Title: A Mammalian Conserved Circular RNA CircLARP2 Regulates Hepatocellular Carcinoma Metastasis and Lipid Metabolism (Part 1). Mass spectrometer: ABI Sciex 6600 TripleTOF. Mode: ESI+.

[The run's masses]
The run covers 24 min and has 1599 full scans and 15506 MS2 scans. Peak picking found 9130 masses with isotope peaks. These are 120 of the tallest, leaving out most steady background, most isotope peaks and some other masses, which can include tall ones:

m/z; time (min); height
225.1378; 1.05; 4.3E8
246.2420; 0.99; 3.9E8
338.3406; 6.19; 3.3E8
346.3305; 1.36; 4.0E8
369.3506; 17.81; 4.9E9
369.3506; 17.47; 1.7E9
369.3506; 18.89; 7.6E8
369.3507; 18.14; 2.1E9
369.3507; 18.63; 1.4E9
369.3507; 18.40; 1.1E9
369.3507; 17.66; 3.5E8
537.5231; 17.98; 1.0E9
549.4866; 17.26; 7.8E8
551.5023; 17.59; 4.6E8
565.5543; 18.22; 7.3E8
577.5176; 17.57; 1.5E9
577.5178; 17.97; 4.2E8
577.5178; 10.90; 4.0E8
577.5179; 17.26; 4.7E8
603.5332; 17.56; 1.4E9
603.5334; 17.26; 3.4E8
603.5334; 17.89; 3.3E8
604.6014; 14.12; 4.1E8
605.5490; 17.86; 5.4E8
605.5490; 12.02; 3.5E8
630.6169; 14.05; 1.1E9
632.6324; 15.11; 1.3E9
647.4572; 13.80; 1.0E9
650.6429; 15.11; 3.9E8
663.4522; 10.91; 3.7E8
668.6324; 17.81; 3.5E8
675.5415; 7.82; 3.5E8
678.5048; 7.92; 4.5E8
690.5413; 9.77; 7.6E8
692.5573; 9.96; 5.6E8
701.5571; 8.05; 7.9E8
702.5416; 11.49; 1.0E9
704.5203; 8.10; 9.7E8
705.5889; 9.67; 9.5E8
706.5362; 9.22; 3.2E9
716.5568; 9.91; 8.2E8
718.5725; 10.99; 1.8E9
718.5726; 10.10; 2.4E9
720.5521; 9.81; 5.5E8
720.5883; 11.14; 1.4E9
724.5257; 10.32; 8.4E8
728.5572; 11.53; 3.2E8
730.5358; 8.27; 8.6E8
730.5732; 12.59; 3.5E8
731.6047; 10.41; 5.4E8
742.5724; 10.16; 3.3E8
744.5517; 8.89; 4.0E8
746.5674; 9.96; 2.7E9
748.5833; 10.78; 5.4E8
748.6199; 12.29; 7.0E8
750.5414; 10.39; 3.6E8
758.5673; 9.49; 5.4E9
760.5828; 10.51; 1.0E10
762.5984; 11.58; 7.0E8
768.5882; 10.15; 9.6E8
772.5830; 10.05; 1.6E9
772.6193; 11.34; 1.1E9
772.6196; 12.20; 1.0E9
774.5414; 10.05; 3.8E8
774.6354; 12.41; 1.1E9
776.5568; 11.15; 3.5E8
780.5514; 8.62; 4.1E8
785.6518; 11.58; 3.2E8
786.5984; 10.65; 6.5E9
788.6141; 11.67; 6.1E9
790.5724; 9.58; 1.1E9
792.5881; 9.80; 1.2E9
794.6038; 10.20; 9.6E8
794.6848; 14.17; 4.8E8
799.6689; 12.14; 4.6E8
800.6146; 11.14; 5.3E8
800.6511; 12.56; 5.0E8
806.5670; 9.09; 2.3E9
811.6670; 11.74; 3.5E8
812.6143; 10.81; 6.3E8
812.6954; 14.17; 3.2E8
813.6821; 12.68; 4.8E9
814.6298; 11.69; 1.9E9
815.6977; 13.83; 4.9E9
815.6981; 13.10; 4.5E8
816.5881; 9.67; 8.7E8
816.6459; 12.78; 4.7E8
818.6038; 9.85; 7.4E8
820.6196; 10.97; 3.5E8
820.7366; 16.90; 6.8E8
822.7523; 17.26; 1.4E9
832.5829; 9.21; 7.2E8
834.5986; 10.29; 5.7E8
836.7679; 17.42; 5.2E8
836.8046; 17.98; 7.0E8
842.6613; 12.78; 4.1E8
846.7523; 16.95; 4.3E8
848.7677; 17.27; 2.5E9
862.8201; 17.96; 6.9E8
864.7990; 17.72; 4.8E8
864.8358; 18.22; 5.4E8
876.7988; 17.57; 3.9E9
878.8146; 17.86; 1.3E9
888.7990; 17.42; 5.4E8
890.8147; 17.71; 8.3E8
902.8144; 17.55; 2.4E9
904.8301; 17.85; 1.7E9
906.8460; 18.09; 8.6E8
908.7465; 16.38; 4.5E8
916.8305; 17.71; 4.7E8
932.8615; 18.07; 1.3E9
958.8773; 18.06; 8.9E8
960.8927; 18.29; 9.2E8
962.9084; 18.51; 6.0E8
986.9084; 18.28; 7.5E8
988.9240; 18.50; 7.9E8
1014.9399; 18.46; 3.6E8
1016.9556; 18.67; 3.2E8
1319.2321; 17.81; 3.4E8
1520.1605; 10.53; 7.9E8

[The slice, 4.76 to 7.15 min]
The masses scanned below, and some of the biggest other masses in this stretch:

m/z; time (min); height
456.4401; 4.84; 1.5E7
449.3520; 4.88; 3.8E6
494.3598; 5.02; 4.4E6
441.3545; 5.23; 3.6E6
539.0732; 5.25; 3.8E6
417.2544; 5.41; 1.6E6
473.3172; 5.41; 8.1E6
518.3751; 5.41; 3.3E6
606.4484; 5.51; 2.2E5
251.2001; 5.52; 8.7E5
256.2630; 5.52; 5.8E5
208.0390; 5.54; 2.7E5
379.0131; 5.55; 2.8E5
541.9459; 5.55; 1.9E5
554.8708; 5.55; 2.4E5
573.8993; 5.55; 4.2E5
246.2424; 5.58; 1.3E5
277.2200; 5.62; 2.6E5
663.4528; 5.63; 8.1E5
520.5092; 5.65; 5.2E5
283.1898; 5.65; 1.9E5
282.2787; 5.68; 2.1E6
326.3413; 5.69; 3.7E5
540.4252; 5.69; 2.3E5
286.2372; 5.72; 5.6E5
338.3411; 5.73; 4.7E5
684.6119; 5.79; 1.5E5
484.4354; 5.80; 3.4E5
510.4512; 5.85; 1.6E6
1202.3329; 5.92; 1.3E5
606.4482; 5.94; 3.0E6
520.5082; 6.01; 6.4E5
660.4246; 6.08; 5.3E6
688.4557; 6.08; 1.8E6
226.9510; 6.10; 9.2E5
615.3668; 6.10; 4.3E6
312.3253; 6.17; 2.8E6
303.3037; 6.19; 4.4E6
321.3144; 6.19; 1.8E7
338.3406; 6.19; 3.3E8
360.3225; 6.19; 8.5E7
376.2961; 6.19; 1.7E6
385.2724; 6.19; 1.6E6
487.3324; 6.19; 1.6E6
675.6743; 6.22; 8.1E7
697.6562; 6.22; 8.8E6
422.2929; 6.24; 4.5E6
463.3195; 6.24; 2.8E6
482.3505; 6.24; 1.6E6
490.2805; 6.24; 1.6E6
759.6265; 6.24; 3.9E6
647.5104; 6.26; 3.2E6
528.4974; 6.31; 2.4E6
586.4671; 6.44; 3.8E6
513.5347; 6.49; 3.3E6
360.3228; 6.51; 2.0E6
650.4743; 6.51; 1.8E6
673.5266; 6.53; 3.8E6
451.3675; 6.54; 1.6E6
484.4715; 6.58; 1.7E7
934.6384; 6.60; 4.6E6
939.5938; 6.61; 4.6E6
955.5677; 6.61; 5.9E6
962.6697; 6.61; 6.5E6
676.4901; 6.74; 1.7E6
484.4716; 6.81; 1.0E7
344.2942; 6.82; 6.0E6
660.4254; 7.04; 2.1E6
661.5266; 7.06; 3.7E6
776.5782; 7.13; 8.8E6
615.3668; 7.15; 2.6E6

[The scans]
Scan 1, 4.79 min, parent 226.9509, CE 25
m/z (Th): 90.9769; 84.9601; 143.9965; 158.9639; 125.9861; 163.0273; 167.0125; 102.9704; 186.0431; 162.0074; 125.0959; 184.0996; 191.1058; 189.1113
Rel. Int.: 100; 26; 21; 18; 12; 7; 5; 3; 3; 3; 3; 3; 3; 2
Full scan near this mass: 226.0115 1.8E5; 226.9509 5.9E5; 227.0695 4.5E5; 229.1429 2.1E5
Reads as salt cluster ion. Confidence 0.80.

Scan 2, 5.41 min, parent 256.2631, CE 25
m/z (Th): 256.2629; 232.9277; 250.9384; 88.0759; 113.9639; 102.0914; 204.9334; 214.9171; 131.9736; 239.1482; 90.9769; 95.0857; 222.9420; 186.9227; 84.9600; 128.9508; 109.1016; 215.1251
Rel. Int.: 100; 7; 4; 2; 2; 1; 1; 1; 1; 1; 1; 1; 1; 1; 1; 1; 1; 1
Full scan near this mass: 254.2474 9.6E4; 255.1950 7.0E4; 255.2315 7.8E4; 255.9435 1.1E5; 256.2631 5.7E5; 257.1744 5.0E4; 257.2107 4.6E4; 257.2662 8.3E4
Best ion formula, uncertain: C16H34NO+. This spectrum alone may not be enough to confirm it.

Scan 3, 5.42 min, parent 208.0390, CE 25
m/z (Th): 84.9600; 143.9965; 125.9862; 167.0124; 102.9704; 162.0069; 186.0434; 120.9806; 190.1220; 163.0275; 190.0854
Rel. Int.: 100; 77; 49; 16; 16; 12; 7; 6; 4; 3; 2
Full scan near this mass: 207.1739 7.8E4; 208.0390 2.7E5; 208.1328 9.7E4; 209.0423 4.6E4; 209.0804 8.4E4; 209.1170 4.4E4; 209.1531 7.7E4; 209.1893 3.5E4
Reads as calcium adduct ion (CaC7H10N3O2+). Confidence 0.60.

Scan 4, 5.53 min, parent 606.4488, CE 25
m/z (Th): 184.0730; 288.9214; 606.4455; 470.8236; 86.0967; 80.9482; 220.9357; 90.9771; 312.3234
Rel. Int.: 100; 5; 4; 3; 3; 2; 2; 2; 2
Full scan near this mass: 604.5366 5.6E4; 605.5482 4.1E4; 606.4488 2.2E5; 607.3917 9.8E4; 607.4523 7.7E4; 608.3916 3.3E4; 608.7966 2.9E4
C32H65NO7P+; most likely C32H64NO7P as [M+H]+. No structure assigned. Confidence 0.96. Class: Glycerophospholipids.

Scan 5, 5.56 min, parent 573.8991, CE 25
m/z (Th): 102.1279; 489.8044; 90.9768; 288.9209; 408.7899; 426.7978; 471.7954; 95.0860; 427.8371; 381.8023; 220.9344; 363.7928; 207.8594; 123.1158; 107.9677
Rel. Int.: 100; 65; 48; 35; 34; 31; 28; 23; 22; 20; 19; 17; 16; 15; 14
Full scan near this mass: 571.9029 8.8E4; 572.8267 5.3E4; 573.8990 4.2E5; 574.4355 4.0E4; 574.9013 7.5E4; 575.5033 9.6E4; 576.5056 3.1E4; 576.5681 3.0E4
Reads as inorganic or metal-containing ion. Confidence 0.80.

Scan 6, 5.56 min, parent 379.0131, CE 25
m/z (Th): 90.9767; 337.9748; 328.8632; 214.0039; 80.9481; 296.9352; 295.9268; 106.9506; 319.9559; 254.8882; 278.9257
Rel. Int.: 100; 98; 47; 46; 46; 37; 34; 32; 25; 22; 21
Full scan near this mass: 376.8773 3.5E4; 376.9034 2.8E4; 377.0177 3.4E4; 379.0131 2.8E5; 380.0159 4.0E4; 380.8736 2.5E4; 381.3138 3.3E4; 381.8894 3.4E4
Reads as inorganic or metal-containing ion. Confidence 0.80.

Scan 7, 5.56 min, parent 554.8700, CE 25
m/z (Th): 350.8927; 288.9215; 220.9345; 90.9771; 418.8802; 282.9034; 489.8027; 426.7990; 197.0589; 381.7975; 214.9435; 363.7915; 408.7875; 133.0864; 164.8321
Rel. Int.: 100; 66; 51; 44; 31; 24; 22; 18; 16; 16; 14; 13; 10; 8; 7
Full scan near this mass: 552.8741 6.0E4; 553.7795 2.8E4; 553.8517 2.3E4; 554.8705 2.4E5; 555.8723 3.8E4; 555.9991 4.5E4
Reads as inorganic or metal-containing ion. Confidence 0.80.

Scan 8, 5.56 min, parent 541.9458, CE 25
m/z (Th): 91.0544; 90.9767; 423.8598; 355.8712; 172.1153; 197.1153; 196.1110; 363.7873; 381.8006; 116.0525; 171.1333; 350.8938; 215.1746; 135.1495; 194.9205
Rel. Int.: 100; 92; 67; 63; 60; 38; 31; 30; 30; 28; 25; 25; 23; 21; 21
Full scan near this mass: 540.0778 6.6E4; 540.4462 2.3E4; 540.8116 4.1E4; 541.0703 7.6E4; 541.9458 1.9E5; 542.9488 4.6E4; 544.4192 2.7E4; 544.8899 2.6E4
Reads as inorganic or metal-containing ion. A better scan would help confirm this. Confidence 0.78.

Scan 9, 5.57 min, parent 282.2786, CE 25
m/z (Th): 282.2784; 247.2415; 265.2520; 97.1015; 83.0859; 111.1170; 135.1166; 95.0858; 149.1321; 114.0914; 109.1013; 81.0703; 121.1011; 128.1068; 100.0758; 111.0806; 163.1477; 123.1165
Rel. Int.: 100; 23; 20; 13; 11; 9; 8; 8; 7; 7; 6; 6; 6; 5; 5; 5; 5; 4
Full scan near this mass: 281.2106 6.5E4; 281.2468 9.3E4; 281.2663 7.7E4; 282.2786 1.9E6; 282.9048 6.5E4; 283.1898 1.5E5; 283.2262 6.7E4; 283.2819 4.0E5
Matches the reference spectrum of FA 18:1 amide: C18H35NO, ion [M+H]+. (fatty acid amide)

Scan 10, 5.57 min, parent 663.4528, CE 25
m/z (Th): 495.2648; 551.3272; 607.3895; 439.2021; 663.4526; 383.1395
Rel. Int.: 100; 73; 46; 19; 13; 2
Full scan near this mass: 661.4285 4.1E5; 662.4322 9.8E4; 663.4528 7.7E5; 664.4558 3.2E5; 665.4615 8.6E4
Putatively Tris(2,4-di-tert-butylphenyl)phosphate (C42H63O4P, [M+H]+): CC(C)(C)c1ccc(OP(=O)(Oc2ccc(C(C)(C)C)cc2C(C)(C)C)Oc2ccc(C(C)(C)C)cc2C(C)(C)C)c(C(C)(C)C)c1. (Organic acids and derivatives > Organic phosphoric acids and derivatives)

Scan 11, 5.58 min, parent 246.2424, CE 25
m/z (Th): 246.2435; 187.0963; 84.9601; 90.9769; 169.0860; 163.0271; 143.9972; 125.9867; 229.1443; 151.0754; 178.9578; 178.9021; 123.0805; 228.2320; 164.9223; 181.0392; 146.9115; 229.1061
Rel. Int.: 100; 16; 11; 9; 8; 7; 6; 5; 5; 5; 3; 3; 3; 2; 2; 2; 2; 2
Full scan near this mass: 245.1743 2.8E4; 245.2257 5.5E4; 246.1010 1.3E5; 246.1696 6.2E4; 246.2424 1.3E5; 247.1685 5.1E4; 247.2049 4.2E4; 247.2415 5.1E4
Best ion formula, uncertain: C14H32NO2+. This spectrum alone may not be enough to confirm it. The spectrum may be mixed.

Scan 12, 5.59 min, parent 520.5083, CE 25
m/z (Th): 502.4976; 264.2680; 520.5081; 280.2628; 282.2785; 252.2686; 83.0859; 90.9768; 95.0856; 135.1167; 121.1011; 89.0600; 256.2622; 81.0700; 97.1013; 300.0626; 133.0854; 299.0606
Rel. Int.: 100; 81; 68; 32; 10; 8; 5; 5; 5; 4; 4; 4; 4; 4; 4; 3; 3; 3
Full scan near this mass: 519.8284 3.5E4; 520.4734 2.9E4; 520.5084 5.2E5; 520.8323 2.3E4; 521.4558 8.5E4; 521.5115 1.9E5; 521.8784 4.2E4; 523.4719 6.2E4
The fragments point to ceramide: Cer 18:1;O2/16:0, C34H67NO3, [M+H-H2O]+.

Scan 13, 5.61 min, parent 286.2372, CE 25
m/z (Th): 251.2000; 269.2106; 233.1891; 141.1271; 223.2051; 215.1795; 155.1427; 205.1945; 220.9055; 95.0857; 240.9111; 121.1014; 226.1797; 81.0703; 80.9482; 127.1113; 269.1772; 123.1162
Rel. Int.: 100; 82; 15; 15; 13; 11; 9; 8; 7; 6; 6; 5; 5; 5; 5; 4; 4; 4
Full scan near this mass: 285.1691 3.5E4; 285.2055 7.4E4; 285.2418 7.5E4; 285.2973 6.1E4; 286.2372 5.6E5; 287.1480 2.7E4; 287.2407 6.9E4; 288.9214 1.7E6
C16H32NO3+; most likely C16H28O3 as [M+NH4]+. No structure assigned. Confidence 0.84.

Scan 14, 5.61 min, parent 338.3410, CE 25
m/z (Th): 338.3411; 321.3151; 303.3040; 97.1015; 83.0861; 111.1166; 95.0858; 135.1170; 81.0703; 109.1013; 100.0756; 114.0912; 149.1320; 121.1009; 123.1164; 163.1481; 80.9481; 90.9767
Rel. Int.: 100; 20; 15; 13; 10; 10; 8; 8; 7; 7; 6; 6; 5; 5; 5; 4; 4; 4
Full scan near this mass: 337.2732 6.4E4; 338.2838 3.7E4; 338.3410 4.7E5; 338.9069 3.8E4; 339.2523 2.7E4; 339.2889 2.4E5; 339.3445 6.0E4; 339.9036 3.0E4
Fragment formulas: 321.3151 C22H41O+, 303.3040 C22H39+. C22H44NO+; most likely C22H43NO as [M+H]+. No structure assigned. Confidence 0.97. Class: Fatty Acyls.

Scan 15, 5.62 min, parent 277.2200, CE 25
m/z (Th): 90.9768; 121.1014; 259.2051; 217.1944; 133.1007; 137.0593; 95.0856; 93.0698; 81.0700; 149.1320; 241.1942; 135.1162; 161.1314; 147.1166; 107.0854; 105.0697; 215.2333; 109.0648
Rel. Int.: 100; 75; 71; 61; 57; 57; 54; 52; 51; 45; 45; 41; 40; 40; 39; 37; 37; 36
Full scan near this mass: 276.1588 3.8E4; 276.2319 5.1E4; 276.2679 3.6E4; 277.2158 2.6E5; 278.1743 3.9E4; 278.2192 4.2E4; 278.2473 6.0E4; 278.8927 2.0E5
Unknown.

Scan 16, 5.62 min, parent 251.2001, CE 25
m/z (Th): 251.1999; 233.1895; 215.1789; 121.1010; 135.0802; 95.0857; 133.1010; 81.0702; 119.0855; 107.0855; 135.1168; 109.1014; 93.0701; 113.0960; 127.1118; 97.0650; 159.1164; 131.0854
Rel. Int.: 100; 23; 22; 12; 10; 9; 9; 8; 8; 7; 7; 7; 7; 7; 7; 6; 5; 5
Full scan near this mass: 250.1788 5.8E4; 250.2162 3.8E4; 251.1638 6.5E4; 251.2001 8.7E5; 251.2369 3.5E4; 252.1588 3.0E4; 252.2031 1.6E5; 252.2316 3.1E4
Peaks explained: 233.1895 C16H25O+, 215.1789 C16H23+. The ion is C16H27O2+. Confidence 1.00.

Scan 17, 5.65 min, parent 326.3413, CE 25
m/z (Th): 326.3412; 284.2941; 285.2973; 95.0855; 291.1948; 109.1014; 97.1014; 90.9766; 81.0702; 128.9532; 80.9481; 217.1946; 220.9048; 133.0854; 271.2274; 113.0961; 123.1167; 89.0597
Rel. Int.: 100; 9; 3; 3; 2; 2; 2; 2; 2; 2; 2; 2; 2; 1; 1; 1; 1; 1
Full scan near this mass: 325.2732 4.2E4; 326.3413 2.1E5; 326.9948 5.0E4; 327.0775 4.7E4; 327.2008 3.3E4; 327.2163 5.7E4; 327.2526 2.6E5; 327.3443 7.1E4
Mass differences fit C3H6 to 284.2941. Best ion formula, uncertain: C21H44NO+. A better scan would help confirm this. Confidence 0.76.

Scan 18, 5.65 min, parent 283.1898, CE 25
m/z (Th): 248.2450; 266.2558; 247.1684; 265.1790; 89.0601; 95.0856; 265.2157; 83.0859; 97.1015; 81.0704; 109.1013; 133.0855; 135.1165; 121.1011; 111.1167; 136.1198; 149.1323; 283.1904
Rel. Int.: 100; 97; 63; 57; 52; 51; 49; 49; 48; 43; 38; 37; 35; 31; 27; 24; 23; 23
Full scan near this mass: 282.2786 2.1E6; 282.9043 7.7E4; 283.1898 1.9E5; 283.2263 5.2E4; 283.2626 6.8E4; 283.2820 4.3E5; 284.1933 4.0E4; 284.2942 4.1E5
Mass differences fit H2O to 265.1790, 2 H2O to 247.1684. Best ion formula, uncertain: C16H27O4+. Confidence 0.69. The spectrum may be mixed.

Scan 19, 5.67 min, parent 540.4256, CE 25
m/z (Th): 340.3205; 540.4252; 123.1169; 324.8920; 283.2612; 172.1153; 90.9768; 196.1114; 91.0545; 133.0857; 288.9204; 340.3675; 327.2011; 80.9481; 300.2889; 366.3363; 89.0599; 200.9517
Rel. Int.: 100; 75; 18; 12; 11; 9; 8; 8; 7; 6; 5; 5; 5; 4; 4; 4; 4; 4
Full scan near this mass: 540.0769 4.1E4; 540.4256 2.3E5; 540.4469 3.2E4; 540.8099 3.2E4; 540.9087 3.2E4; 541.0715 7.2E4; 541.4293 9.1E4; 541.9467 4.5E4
Fragments with one fitting formula: 133.0857 C6H13O3+, 123.1169 C9H15+, 91.0545 C7H7+. Candidate ion formulas, none certain: C31H58NO6+, score 0.49.

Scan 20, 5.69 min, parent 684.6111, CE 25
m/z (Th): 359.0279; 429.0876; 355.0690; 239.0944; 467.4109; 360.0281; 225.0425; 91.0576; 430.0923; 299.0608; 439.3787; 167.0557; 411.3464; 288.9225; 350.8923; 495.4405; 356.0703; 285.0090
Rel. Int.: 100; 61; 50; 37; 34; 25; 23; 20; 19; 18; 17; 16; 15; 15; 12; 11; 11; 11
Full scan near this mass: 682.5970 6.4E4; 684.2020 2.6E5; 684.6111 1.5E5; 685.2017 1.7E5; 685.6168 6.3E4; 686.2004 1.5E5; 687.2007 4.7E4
Reads as siloxane background ion. Confidence 0.95. The spectrum may be mixed.

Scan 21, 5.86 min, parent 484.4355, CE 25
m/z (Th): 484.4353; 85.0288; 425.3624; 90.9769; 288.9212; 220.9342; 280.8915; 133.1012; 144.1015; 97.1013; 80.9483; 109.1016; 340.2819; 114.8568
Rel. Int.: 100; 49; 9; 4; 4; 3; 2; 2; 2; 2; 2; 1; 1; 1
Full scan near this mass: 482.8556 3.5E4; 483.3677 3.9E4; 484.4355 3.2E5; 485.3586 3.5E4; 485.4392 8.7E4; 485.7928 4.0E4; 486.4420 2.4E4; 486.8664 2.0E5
acylcarnitine; CAR 22:0; C29H57NO4; [M+H]+. The spectrum gives chain length, not branching or attachment site.

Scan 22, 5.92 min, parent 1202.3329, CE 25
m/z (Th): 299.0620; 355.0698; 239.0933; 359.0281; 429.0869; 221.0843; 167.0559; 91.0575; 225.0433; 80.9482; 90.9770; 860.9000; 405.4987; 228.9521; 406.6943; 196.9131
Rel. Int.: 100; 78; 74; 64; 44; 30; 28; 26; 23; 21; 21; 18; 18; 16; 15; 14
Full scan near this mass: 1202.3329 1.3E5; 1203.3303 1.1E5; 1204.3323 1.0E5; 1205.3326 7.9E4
Reads as siloxane background ion. Confidence 0.95.

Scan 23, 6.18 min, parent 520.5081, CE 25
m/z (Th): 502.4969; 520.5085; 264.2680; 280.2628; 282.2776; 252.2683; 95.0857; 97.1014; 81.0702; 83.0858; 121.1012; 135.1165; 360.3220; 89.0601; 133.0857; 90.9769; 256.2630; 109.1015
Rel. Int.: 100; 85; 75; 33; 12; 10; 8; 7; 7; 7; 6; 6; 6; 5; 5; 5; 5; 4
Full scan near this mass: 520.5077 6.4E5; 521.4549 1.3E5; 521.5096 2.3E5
Level 3: Cer 18:1;O2/16:0 | C34H67NO3 | [M+H-H2O]+. Double-bond positions are not determined.

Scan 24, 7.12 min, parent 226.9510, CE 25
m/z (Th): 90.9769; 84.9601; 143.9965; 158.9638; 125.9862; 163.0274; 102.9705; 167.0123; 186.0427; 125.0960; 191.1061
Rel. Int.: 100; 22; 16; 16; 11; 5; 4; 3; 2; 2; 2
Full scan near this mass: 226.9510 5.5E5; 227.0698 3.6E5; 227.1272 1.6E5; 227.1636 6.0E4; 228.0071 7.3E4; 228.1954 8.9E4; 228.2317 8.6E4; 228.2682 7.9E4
Reads as salt cluster ion. Confidence 0.80. The spectrum may be mixed.

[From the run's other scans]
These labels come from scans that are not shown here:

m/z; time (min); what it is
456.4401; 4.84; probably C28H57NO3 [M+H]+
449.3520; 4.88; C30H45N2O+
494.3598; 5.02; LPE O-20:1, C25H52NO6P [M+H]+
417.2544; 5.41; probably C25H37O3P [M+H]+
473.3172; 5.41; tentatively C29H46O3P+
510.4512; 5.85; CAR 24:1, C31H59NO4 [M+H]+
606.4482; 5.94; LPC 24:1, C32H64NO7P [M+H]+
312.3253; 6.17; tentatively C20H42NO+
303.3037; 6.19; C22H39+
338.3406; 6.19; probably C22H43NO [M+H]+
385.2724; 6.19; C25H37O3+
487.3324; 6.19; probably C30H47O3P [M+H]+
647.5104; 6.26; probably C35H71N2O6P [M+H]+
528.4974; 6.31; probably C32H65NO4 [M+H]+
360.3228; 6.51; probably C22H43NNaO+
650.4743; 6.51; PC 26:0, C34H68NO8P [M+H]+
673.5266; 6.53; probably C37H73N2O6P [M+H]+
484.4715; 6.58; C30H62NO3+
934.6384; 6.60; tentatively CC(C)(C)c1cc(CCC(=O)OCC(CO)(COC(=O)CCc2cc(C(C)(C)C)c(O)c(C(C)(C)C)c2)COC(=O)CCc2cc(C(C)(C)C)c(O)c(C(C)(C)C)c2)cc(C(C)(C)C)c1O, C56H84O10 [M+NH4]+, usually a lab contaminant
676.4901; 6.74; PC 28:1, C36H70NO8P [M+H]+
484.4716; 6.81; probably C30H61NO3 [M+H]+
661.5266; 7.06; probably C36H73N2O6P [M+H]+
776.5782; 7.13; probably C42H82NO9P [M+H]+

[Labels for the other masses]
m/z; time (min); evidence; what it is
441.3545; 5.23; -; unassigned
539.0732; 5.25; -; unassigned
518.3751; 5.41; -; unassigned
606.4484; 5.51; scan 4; probably C32H64NO7P [M+H]+
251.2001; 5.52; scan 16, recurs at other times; C16H27O2+ (perhaps background, or a peak's tail)
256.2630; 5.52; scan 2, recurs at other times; tentatively C16H34NO+ (perhaps background, or a peak's tail)
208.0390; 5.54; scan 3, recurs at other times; probably a calcium adduct ion (perhaps background, or a peak's tail)
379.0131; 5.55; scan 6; probably an inorganic or metal-containing ion
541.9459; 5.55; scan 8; probably an inorganic or metal-containing ion
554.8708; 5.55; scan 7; probably an inorganic or metal-containing ion
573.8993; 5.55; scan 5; probably an inorganic or metal-containing ion
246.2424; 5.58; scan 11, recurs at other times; tentatively C14H32NO2+ (the spectrum may be mixed) (perhaps background, or a peak's tail)
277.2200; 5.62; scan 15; unassigned
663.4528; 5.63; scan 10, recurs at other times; putatively Tris(2,4-di-tert-butylphenyl)phosphate, C42H63O4P [M+H]+, usually a lab contaminant (perhaps background, or a peak's tail)
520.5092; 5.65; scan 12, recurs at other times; Cer 18:1;O2/16:0, C34H67NO3 [M+H-H2O]+ (perhaps background, or a peak's tail)
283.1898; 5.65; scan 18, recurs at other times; tentatively C16H27O4+ (the spectrum may be mixed) (perhaps background, or a peak's tail)
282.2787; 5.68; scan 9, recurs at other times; putatively FA 18:1 amide, C18H35NO [M+H]+, usually a lab contaminant (perhaps background, or a peak's tail)
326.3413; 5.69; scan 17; tentatively C21H44NO+
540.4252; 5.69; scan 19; unassigned
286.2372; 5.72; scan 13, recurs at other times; probably C16H28O3 [M+NH4]+ (perhaps background, or a peak's tail)
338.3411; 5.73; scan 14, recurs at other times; probably C22H43NO [M+H]+ (perhaps background, or a peak's tail)
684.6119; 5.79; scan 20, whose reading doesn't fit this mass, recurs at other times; unassigned (perhaps background, or a peak's tail)
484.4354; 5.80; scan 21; CAR 22:0, C29H57NO4 [M+H]+
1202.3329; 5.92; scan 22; probably a siloxane background ion
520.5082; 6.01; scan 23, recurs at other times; Cer 18:1;O2/16:0, C34H67NO3 [M+H-H2O]+ (perhaps background, or a peak's tail)
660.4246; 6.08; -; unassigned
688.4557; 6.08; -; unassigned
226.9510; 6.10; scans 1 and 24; probably a salt cluster ion
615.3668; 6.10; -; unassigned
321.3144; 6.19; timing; probably [M+H-NH3]+ of the molecule that gives 338.3406 (C22H43NO)
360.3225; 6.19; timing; probably [M+Na]+ of the molecule that gives 338.3406 (C22H43NO)
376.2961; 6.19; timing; probably [M+K]+ of the molecule that gives 338.3406 (C22H43NO)
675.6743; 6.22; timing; probably [2M+H]+ of the molecule that gives 338.3406 (C22H43NO)
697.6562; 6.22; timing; probably [2M+Na]+ of the molecule that gives 338.3406 (C22H43NO)
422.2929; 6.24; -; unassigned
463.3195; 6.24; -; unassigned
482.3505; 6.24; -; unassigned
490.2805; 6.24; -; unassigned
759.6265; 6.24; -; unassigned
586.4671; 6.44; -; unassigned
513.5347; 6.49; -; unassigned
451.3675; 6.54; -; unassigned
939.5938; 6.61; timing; probably [M+Na]+ of the molecule that gives 934.6384 (C56H84O10), usually a lab contaminant
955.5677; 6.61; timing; probably [M+K]+ of the molecule that gives 934.6384 (C56H84O10), usually a lab contaminant
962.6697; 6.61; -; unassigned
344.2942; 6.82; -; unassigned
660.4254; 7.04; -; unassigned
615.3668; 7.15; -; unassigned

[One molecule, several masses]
- At 6.19 min, 6 masses probably come from one molecule, C22H43NO: 338.3406 [M+H]+, 360.3225 [M+Na]+, 376.2961 [M+K]+, 675.6743 [2M+H]+, 697.6562 [2M+Na]+ and 321.3144 [M+H-NH3]+.
- At 6.60 min, 3 masses probably come from one molecule, tentatively CC(C)(C)c1cc(CCC(=O)OCC(CO)(COC(=O)CCc2cc(C(C)(C)C)c(O)c(C(C)(C)C)c2)COC(=O)CCc2cc(C(C)(C)C)c(O)c(C(C)(C)C)c2)cc(C(C)(C)C)c1O (C56H84O10), usually a lab contaminant: 934.6384 [M+NH4]+, 939.5938 [M+Na]+ and 955.5677 [M+K]+.